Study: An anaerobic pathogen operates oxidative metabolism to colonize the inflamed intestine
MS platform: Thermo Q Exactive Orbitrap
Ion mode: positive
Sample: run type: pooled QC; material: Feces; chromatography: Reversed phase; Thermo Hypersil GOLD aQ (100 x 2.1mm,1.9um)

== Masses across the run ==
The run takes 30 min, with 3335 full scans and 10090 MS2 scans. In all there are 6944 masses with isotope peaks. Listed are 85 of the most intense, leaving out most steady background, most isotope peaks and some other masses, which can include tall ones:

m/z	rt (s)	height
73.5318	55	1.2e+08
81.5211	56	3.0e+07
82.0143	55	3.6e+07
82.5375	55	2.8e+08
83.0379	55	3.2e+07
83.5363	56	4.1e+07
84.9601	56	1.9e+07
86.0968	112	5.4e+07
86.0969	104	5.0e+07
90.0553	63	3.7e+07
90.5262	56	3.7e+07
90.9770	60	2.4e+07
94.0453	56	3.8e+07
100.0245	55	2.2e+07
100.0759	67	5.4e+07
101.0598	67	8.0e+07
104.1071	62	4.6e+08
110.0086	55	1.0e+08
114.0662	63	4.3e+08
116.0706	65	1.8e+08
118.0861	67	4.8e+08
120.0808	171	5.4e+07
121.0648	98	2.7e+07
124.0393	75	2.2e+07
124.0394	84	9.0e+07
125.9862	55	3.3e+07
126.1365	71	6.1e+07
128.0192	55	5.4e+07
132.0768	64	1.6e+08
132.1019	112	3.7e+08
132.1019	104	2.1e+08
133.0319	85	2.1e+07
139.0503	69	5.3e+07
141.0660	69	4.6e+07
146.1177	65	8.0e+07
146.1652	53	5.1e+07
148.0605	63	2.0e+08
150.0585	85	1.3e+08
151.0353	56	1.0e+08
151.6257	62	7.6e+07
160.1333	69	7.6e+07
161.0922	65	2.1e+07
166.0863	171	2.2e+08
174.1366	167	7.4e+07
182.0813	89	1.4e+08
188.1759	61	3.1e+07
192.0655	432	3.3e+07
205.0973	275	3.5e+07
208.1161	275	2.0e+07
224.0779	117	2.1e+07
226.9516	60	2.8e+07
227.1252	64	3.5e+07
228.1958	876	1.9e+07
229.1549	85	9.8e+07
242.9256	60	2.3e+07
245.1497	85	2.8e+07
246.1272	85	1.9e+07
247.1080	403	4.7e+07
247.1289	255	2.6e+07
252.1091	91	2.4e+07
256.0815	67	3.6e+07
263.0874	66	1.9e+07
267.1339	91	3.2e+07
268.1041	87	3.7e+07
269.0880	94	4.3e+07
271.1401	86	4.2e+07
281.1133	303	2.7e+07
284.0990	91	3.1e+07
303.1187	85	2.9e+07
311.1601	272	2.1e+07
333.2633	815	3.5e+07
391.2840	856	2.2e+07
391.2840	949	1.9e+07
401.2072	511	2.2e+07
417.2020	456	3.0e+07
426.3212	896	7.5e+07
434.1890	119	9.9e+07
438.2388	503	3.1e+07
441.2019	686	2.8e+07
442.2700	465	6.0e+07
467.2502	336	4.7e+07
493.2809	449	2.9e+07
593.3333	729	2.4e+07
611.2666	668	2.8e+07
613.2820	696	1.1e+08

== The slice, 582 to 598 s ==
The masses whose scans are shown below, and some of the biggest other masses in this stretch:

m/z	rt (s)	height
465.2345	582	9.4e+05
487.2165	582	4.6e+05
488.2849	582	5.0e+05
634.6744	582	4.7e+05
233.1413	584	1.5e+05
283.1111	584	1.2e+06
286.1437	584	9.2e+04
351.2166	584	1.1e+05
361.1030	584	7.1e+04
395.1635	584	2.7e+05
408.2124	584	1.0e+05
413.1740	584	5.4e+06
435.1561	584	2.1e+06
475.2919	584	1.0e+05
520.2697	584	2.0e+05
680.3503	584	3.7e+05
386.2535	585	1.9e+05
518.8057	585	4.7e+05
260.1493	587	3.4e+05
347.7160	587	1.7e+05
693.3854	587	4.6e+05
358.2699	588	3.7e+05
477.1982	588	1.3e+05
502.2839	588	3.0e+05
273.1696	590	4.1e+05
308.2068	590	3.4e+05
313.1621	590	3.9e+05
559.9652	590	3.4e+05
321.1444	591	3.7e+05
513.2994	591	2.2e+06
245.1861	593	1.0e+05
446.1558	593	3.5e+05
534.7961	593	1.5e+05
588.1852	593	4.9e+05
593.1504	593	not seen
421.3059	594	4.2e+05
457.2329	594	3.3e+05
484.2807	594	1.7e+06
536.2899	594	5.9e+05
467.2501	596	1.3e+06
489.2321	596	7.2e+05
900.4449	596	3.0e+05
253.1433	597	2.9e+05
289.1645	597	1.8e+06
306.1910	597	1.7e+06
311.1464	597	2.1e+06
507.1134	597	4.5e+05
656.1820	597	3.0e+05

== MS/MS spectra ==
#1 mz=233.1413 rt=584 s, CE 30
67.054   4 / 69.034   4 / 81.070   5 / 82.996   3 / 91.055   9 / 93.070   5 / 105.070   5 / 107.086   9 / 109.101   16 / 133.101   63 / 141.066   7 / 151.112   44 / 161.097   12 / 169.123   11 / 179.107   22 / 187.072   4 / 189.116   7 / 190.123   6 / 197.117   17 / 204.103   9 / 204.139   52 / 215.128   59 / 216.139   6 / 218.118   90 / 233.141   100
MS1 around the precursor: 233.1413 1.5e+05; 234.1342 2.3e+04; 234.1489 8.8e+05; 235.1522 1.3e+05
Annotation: Low-mass fragments fit 109.101 C8H13+, 81.070 C6H9+.

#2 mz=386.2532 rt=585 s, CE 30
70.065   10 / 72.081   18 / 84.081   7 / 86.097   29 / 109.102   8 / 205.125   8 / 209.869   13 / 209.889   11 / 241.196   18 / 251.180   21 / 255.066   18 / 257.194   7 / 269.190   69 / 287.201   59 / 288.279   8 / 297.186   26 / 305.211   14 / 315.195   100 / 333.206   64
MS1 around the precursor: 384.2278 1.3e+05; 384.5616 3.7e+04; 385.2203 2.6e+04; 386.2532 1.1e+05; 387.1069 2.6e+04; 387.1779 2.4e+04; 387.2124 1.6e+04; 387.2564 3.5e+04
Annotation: Composition C20H36NO6+; not identified further. Confidence 1.00. Likely class: Prenol lipids.
Peak assignments:
  109.102 C8H13+
  241.196 C18H25+
  251.180 C19H23+
  269.190 C19H25O+
  287.201 C19H27O2+
  297.186 C20H25O2+
  305.211 C19H29O3+
  315.195 C20H27O3+
  333.206 C20H29O4+ (2 H2O + NH3 lost)

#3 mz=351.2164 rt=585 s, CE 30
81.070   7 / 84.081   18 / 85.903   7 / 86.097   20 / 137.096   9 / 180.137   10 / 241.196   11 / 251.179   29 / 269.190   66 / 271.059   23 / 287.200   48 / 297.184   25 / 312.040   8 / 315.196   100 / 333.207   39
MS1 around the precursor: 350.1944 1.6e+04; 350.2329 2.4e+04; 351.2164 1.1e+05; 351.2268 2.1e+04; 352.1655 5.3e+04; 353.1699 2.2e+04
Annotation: Precursor ion composition C20H31O5+; no structure assigned.
Peak assignments:
  81.070 C6H9+
  137.096 C9H13O+
  241.196 C18H25+
  251.179 C19H23+
  269.190 C19H25O+
  287.200 C19H27O2+ (CH2O2 + H2O lost)
  297.184 C20H25O2+ (3 H2O lost)
  315.196 C20H27O3+ (2 H2O lost)
  333.207 C20H29O4+ (H2O lost)

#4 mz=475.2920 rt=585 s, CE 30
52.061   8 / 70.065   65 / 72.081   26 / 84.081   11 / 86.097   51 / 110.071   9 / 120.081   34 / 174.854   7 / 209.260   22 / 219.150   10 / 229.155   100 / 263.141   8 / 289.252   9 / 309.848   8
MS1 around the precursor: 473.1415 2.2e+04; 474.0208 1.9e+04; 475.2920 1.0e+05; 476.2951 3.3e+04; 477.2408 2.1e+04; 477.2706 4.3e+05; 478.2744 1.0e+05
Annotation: Ion C25H39N4O5+, likely [M+H]+ of C25H38N4O5; structure open. Confidence 0.95.
Peak assignments:
  70.065 C4H8N+
  72.081 C4H10N+
  84.081 C5H10N+
  86.097 C5H12N+
  110.071 C5H8N3+
  120.081 C8H10N+
  219.150 C13H19N2O+
  229.155 C11H21N2O3+
  289.252 C20H33O+
Structure candidates for C25H38N4O5 [M+H]+, most likely first:
  CCC(C)C(NC(=O)C1CCCN1C(=O)C(Cc1ccccc1)NC(=O)C(N)C(C)C)C(=O)O (in silico) 8%
  CC(C)CC(NC(=O)C1CCCN1C(=O)C(Cc1ccccc1)NC(=O)C(N)C(C)C)C(=O)O (in silico) 7%
  none of these 85%

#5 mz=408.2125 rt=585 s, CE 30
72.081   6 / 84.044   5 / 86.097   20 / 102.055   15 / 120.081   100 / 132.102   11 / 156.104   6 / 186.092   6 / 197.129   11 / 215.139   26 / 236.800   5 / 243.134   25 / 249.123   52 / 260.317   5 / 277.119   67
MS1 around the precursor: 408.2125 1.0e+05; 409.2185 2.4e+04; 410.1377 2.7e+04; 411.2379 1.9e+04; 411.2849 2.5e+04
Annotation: Ion C20H30N3O6+, likely [M+H]+ of C20H29N3O6; structure open. Confidence 0.97. Likely class: Polypeptides.
Peak assignments:
  72.081 C4H10N+
  84.044 C4H6NO+
  86.097 C5H12N+
  102.055 C4H8NO2+
  120.081 C8H10N+
  132.102 C6H14NO2+
  186.092 C12H12NO+
  197.129 C10H17N2O2+
  215.139 C10H19N2O3+
  243.134 C11H19N2O4+
  249.123 C13H17N2O3+
  277.119 C14H17N2O4+

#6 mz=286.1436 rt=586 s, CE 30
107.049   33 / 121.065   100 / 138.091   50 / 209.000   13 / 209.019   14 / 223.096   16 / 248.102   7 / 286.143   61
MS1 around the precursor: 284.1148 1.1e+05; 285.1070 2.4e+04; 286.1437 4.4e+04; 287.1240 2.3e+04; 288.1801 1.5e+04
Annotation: [M+H]+ of C17H19NO3, probably 3-(4-hydroxyphenyl)-N-[2-(4-hydroxyphenyl)ethyl]propanamide, O=C(CCc1ccc(O)cc1)NCCc1ccc(O)cc1. Confidence 0.71. Likely class: Phenols.
Peak assignments:
  107.049 C7H7O+ hydroxybenzyl
  121.065 C8H9O+
  138.091 C8H12NO+
  286.143 C17H20NO3+ (precursor)
Structure candidates for C17H19NO3 [M+H]+, most likely first:
  3-(4-hydroxyphenyl)-N-[2-(4-hydroxyphenyl)ethyl]propanamide, O=C(CCc1ccc(O)cc1)NCCc1ccc(O)cc1 71%
  none of these 29%

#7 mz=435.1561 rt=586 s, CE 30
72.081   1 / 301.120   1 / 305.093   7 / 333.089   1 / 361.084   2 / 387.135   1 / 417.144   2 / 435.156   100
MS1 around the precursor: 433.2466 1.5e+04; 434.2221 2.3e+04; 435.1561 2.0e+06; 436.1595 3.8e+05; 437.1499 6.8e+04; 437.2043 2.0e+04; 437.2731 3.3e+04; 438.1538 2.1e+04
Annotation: Ion C19H28N2NaO6S+, likely [M+Na]+ of C19H28N2O6S; structure open. Confidence 0.87.
Peak assignments:
  72.081 C4H10N+
  301.120 C11H22N2NaO4S+
  305.093 C13H18N2NaO3S+
  333.089 C14H18N2NaO4S+
  361.084 C15H18N2NaO5S+ (C4H10O lost)
  387.135 C18H24N2NaO4S+ (CH4O2 lost)
  435.156 C19H28N2NaO6S+ (precursor)
Structure candidates for C19H28N2O6S [M+Na]+, most likely first:
  CC(C)(CO)C(O)C(=O)NCCC(=O)NCCSC(=O)C(O)c1ccccc1 (in silico) 17%
  CC(C)(CO)C(O)C(=O)NCCC(=O)NCCSC(=O)Cc1ccc(O)cc1 (in silico) 5%
  none of these 78%

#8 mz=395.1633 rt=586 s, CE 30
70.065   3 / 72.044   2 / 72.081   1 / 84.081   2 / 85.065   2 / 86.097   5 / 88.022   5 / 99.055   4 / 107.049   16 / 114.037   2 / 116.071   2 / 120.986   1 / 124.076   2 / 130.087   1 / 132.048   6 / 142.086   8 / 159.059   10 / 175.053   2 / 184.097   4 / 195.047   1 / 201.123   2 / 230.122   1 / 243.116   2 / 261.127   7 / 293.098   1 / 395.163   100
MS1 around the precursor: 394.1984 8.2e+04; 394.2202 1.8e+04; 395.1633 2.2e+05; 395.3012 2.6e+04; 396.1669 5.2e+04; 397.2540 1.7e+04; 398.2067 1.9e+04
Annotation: Composition C19H27N2O5S+; not identified further. Confidence 0.91.
Peak assignments:
  70.065 C4H8N+
  72.044 C3H6NO+
  72.081 C4H10N+
  84.081 C5H10N+
  85.065 C5H9O+
  86.097 C5H12N+
  88.022 C3H6NS+
  99.055 C4H7N2O+
  107.049 C7H7O+
  114.037 C5H8NS+
  116.071 C5H10NO2+
  124.076 C7H10NO+
  130.087 C6H12NO2+
  132.048 C5H10NOS+
  142.086 C7H12NO2+
  159.059 C6H11N2OS+
  175.053 C6H11N2O2S+
  184.097 C9H14NO3+
  195.047 C10H11O2S+
  201.123 C9H17N2O3+
  230.122 C11H20NO2S+
  243.116 C11H19N2O2S+
  261.127 C11H21N2O3S+
  395.163 C19H27N2O5S+ (precursor)

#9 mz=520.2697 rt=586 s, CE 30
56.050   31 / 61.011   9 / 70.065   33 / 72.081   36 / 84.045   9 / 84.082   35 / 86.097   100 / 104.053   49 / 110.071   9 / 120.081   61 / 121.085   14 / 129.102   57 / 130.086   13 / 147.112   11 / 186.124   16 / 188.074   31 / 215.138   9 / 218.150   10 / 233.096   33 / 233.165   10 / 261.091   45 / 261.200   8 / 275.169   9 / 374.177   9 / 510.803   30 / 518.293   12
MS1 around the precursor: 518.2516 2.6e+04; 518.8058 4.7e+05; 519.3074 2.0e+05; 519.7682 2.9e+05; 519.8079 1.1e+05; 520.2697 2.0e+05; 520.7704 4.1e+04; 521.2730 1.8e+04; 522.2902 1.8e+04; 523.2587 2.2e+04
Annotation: Low-mass fragments fit 147.112 C6H15N2O2+, 130.086 C6H12NO2+, 129.102 C6H13N2O+, 120.081 C8H10N+, 86.097 C5H12N+, 84.045 C4H6NO+, 72.081 C4H10N+, 70.065 C4H8N+, 56.050 C3H6N+. Commonly read as 120.081 (phenylalanine immonium), 86.097 (leucine or isoleucine immonium), 70.065 (proline immonium), though other structures fit. The spectrum may be mixed.

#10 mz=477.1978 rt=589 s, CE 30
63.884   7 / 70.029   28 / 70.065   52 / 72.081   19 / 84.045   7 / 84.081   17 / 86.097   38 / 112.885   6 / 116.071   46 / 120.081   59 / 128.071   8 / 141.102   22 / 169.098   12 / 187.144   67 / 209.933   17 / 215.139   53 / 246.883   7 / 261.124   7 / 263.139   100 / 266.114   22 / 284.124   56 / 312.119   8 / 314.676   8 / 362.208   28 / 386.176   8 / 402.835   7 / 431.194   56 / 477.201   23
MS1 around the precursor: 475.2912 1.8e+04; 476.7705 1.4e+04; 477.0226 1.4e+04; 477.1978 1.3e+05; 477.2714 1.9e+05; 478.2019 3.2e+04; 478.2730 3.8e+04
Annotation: Tentative formulas, best first: C22H29N4O8+, score 0.58. If right, neutral C22H28N4O8, [M+H]+. Under C22H29N4O8+: fragments: 431.194 C21H27N4O6+, 362.208 C19H28N3O4+, 312.119 C13H18N3O6+, 284.124 C12H18N3O5+, 266.114 C12H16N3O4+, 263.139 C14H19N2O3+, 261.124 C14H17N2O3+, 215.139 C10H19N2O3+, 187.144 C9H19N2O2+, 141.102 C7H13N2O+, 128.071 C6H10NO2+, 120.081 C8H10N+, 116.071 C5H10NO2+, 86.097 C5H12N+, 84.081 C5H10N+, 84.045 C4H6NO+, 72.081 C4H10N+, 70.065 C4H8N+, 70.029 C3H4NO+. The spectrum may be mixed.

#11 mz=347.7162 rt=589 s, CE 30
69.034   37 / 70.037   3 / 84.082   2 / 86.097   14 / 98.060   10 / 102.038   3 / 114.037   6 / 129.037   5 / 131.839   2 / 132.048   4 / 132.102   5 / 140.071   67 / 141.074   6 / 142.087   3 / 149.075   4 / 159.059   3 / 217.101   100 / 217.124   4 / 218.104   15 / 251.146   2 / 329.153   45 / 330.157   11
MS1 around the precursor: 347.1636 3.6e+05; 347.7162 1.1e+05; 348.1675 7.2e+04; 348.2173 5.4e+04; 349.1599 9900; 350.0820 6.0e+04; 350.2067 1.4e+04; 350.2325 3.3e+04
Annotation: Low-mass fragments fit 140.071 C7H10NO2+, 98.060 C5H8NO+, 86.097 C5H12N+, 69.034 C4H5O+. The spectrum may be mixed.

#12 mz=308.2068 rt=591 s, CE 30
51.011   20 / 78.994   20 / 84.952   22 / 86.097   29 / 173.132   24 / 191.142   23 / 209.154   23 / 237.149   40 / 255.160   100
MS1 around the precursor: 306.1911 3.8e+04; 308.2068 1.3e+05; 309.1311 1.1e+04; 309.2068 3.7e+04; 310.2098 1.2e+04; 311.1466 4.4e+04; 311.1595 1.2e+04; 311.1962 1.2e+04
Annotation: Ion formula probably C14H30NO6+. Confidence 0.54.
Peak assignments:
  51.011 C3HN+•
  86.097 C5H12N+
  173.132 C13H17+
  191.142 C13H19O+
  209.154 C13H21O2+
  237.149 C14H21O3+
  255.160 C14H23O4+ (2 H2O + NH3 lost)

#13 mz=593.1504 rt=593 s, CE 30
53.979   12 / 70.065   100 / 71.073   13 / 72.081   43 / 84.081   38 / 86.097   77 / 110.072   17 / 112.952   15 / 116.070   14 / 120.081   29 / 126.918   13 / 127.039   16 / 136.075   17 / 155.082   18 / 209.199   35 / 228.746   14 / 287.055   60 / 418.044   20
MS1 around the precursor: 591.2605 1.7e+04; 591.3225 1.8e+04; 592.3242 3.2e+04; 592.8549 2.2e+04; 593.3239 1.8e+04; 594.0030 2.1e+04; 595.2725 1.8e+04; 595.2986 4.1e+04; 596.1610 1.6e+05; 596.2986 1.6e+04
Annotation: Low-mass fragments fit 155.082 C7H11N2O2+, 127.039 C6H7O3+, 120.081 C8H10N+, 116.070 C5H10NO2+, 110.072 C5H8N3+, 86.097 C5H12N+, 84.081 C5H10N+, 72.081 C4H10N+, 70.065 C4H8N+. Commonly read as 120.081 (phenylalanine immonium), 110.072 (histidine immonium), 86.097 (leucine or isoleucine immonium), though other structures fit.

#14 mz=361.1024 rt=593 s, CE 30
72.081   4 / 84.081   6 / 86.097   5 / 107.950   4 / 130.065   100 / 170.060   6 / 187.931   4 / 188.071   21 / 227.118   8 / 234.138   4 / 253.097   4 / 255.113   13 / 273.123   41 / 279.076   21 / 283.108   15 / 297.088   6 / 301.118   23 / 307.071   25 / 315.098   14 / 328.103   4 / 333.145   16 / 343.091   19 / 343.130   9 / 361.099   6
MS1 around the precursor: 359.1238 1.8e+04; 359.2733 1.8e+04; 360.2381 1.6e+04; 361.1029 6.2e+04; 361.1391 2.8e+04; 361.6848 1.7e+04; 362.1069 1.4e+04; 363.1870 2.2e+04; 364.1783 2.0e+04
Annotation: Tentative formulas, best first: C17H17N2O7+, score 0.75. If right, neutral C17H16N2O7, [M+H]+. Under C17H17N2O7+: peaks explained: 315.098 C16H15N2O5+, 307.071 C17H11N2O4+, 297.088 C16H13N2O4+, 283.108 C16H15N2O3+, 279.076 C16H11N2O3+, 273.123 C15H17N2O3+, 255.113 C15H15N2O2+, 227.118 C14H15N2O+, 188.071 C11H10NO2+, 170.060 C11H8NO+, 130.065 C9H8N+, 84.081 C5H10N+, 72.081 C4H10N+. Precursor loses H2O to 343.091, CH2O2 to 315.098, 3 H2O to 307.071.

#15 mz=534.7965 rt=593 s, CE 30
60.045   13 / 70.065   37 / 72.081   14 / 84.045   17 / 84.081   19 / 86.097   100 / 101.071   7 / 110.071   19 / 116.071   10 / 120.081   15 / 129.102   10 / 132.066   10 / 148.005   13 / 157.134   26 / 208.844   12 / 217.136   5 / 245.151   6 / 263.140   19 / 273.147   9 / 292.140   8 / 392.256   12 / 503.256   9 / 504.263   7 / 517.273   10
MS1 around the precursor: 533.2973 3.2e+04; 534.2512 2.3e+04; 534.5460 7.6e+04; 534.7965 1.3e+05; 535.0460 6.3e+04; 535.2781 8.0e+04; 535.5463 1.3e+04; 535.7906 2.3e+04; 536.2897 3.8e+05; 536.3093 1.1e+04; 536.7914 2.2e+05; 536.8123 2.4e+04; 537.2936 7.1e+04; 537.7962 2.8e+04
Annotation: Low-mass fragments fit 157.134 C8H17N2O+, 132.066 C5H10NO3+, 129.102 C6H13N2O+, 120.081 C8H10N+, 116.071 C5H10NO2+, 110.071 C5H8N3+, 101.071 C4H9N2O+, 86.097 C5H12N+, 84.045 C4H6NO+, 72.081 C4H10N+, 70.065 C4H8N+, 60.045 C2H6NO+. Commonly read as 120.081 (phenylalanine immonium), 110.071 (histidine immonium), 86.097 (leucine or isoleucine immonium), though other structures fit. The spectrum may be mixed.

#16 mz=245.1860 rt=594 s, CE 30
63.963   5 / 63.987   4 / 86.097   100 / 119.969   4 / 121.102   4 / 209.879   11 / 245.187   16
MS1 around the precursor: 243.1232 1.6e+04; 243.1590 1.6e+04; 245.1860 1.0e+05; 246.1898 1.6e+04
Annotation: Ion C12H25N2O3+, likely [M+H]+ of C12H24N2O3; structure open. Confidence 0.74.
Peak assignments:
  86.097 C5H12N+
  121.102 C9H13+
  245.187 C12H25N2O3+ (precursor)

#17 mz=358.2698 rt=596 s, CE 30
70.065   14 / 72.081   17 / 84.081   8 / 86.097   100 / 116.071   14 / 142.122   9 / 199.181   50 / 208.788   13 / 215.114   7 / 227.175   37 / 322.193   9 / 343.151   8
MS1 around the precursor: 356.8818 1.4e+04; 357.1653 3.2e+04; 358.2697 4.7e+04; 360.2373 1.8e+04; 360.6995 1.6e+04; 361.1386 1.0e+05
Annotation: Ion C18H36N3O4+, likely [M+H]+ of C18H35N3O4; structure open. Confidence 0.95.
Peak assignments:
  70.065 C4H8N+
  72.081 C4H10N+
  84.081 C5H10N+
  86.097 C5H12N+
  116.071 C5H10NO2+
  142.122 C8H16NO+
  199.181 C11H23N2O+
  227.175 C12H23N2O2+
Structure candidates for C18H35N3O4 [M+H]+, most likely first:
  Leu-leu-leu, CC(C)CC(N)C(=O)NC(CC(C)C)C(=O)NC(CC(C)C)C(=O)O 15%
  Ile-Ile-Ile, CCC(C)C(N)C(=O)NC(C(=O)NC(C(=O)O)C(C)CC)C(C)CC 4%
  none of these 81%

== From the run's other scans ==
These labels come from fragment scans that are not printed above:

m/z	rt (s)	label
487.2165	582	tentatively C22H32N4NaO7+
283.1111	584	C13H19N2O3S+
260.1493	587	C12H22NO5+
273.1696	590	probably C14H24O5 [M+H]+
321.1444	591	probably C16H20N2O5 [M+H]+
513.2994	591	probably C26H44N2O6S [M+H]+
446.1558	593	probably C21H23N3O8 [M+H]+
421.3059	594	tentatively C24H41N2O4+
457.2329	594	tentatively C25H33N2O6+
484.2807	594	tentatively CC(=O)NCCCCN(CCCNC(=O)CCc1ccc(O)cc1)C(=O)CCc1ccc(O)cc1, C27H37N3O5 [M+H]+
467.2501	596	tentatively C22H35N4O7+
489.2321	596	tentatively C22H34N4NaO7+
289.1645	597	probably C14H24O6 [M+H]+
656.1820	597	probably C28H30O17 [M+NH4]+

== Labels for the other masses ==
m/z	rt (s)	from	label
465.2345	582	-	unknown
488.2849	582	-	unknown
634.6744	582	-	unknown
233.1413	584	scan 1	unknown
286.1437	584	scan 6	likely 3-(4-hydroxyphenyl)-N-[2-(4-hydroxyphenyl)ethyl]propanamide, C17H19NO3 [M+H]+
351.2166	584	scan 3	C20H31O5+
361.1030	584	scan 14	unknown
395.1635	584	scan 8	C19H27N2O5S+
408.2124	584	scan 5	probably C20H29N3O6 [M+H]+
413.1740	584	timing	probably [M+H]+ of the molecule that gives 435.1561 (C19H28N2O6S)
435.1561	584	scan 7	probably C19H28N2O6S [M+Na]+
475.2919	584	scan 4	probably C25H38N4O5 [M+H]+
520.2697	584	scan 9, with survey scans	probably an isotope peak of 519.7686
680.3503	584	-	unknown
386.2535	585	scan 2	C20H36NO6+
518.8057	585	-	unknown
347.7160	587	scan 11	unknown
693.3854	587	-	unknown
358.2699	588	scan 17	probably C18H35N3O4 [M+H]+
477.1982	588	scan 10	unknown
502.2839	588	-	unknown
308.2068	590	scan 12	tentatively C14H30NO6+
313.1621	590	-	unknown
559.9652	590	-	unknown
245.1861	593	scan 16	probably C12H24N2O3 [M+H]+
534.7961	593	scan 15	unknown
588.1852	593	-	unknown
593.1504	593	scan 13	unknown
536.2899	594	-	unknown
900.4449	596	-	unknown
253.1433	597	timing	probably [M+H-2H2O]+ of the molecule that gives 289.1645 (C14H24O6)
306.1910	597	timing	probably [M+NH4]+ of the molecule that gives 289.1645 (C14H24O6)
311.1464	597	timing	probably [M+Na]+ of the molecule that gives 289.1645 (C14H24O6)
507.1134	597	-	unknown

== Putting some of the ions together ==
- At 584 s, 2 masses probably come from one molecule, C19H28N2O6S: 435.1561 [M+Na]+ and 413.1740 [M+H]+.
- At 597 s, 4 masses probably come from one molecule, C14H24O6: 289.1645 [M+H]+, 311.1464 [M+Na]+, 306.1910 [M+NH4]+ and 253.1433 [M+H-2H2O]+.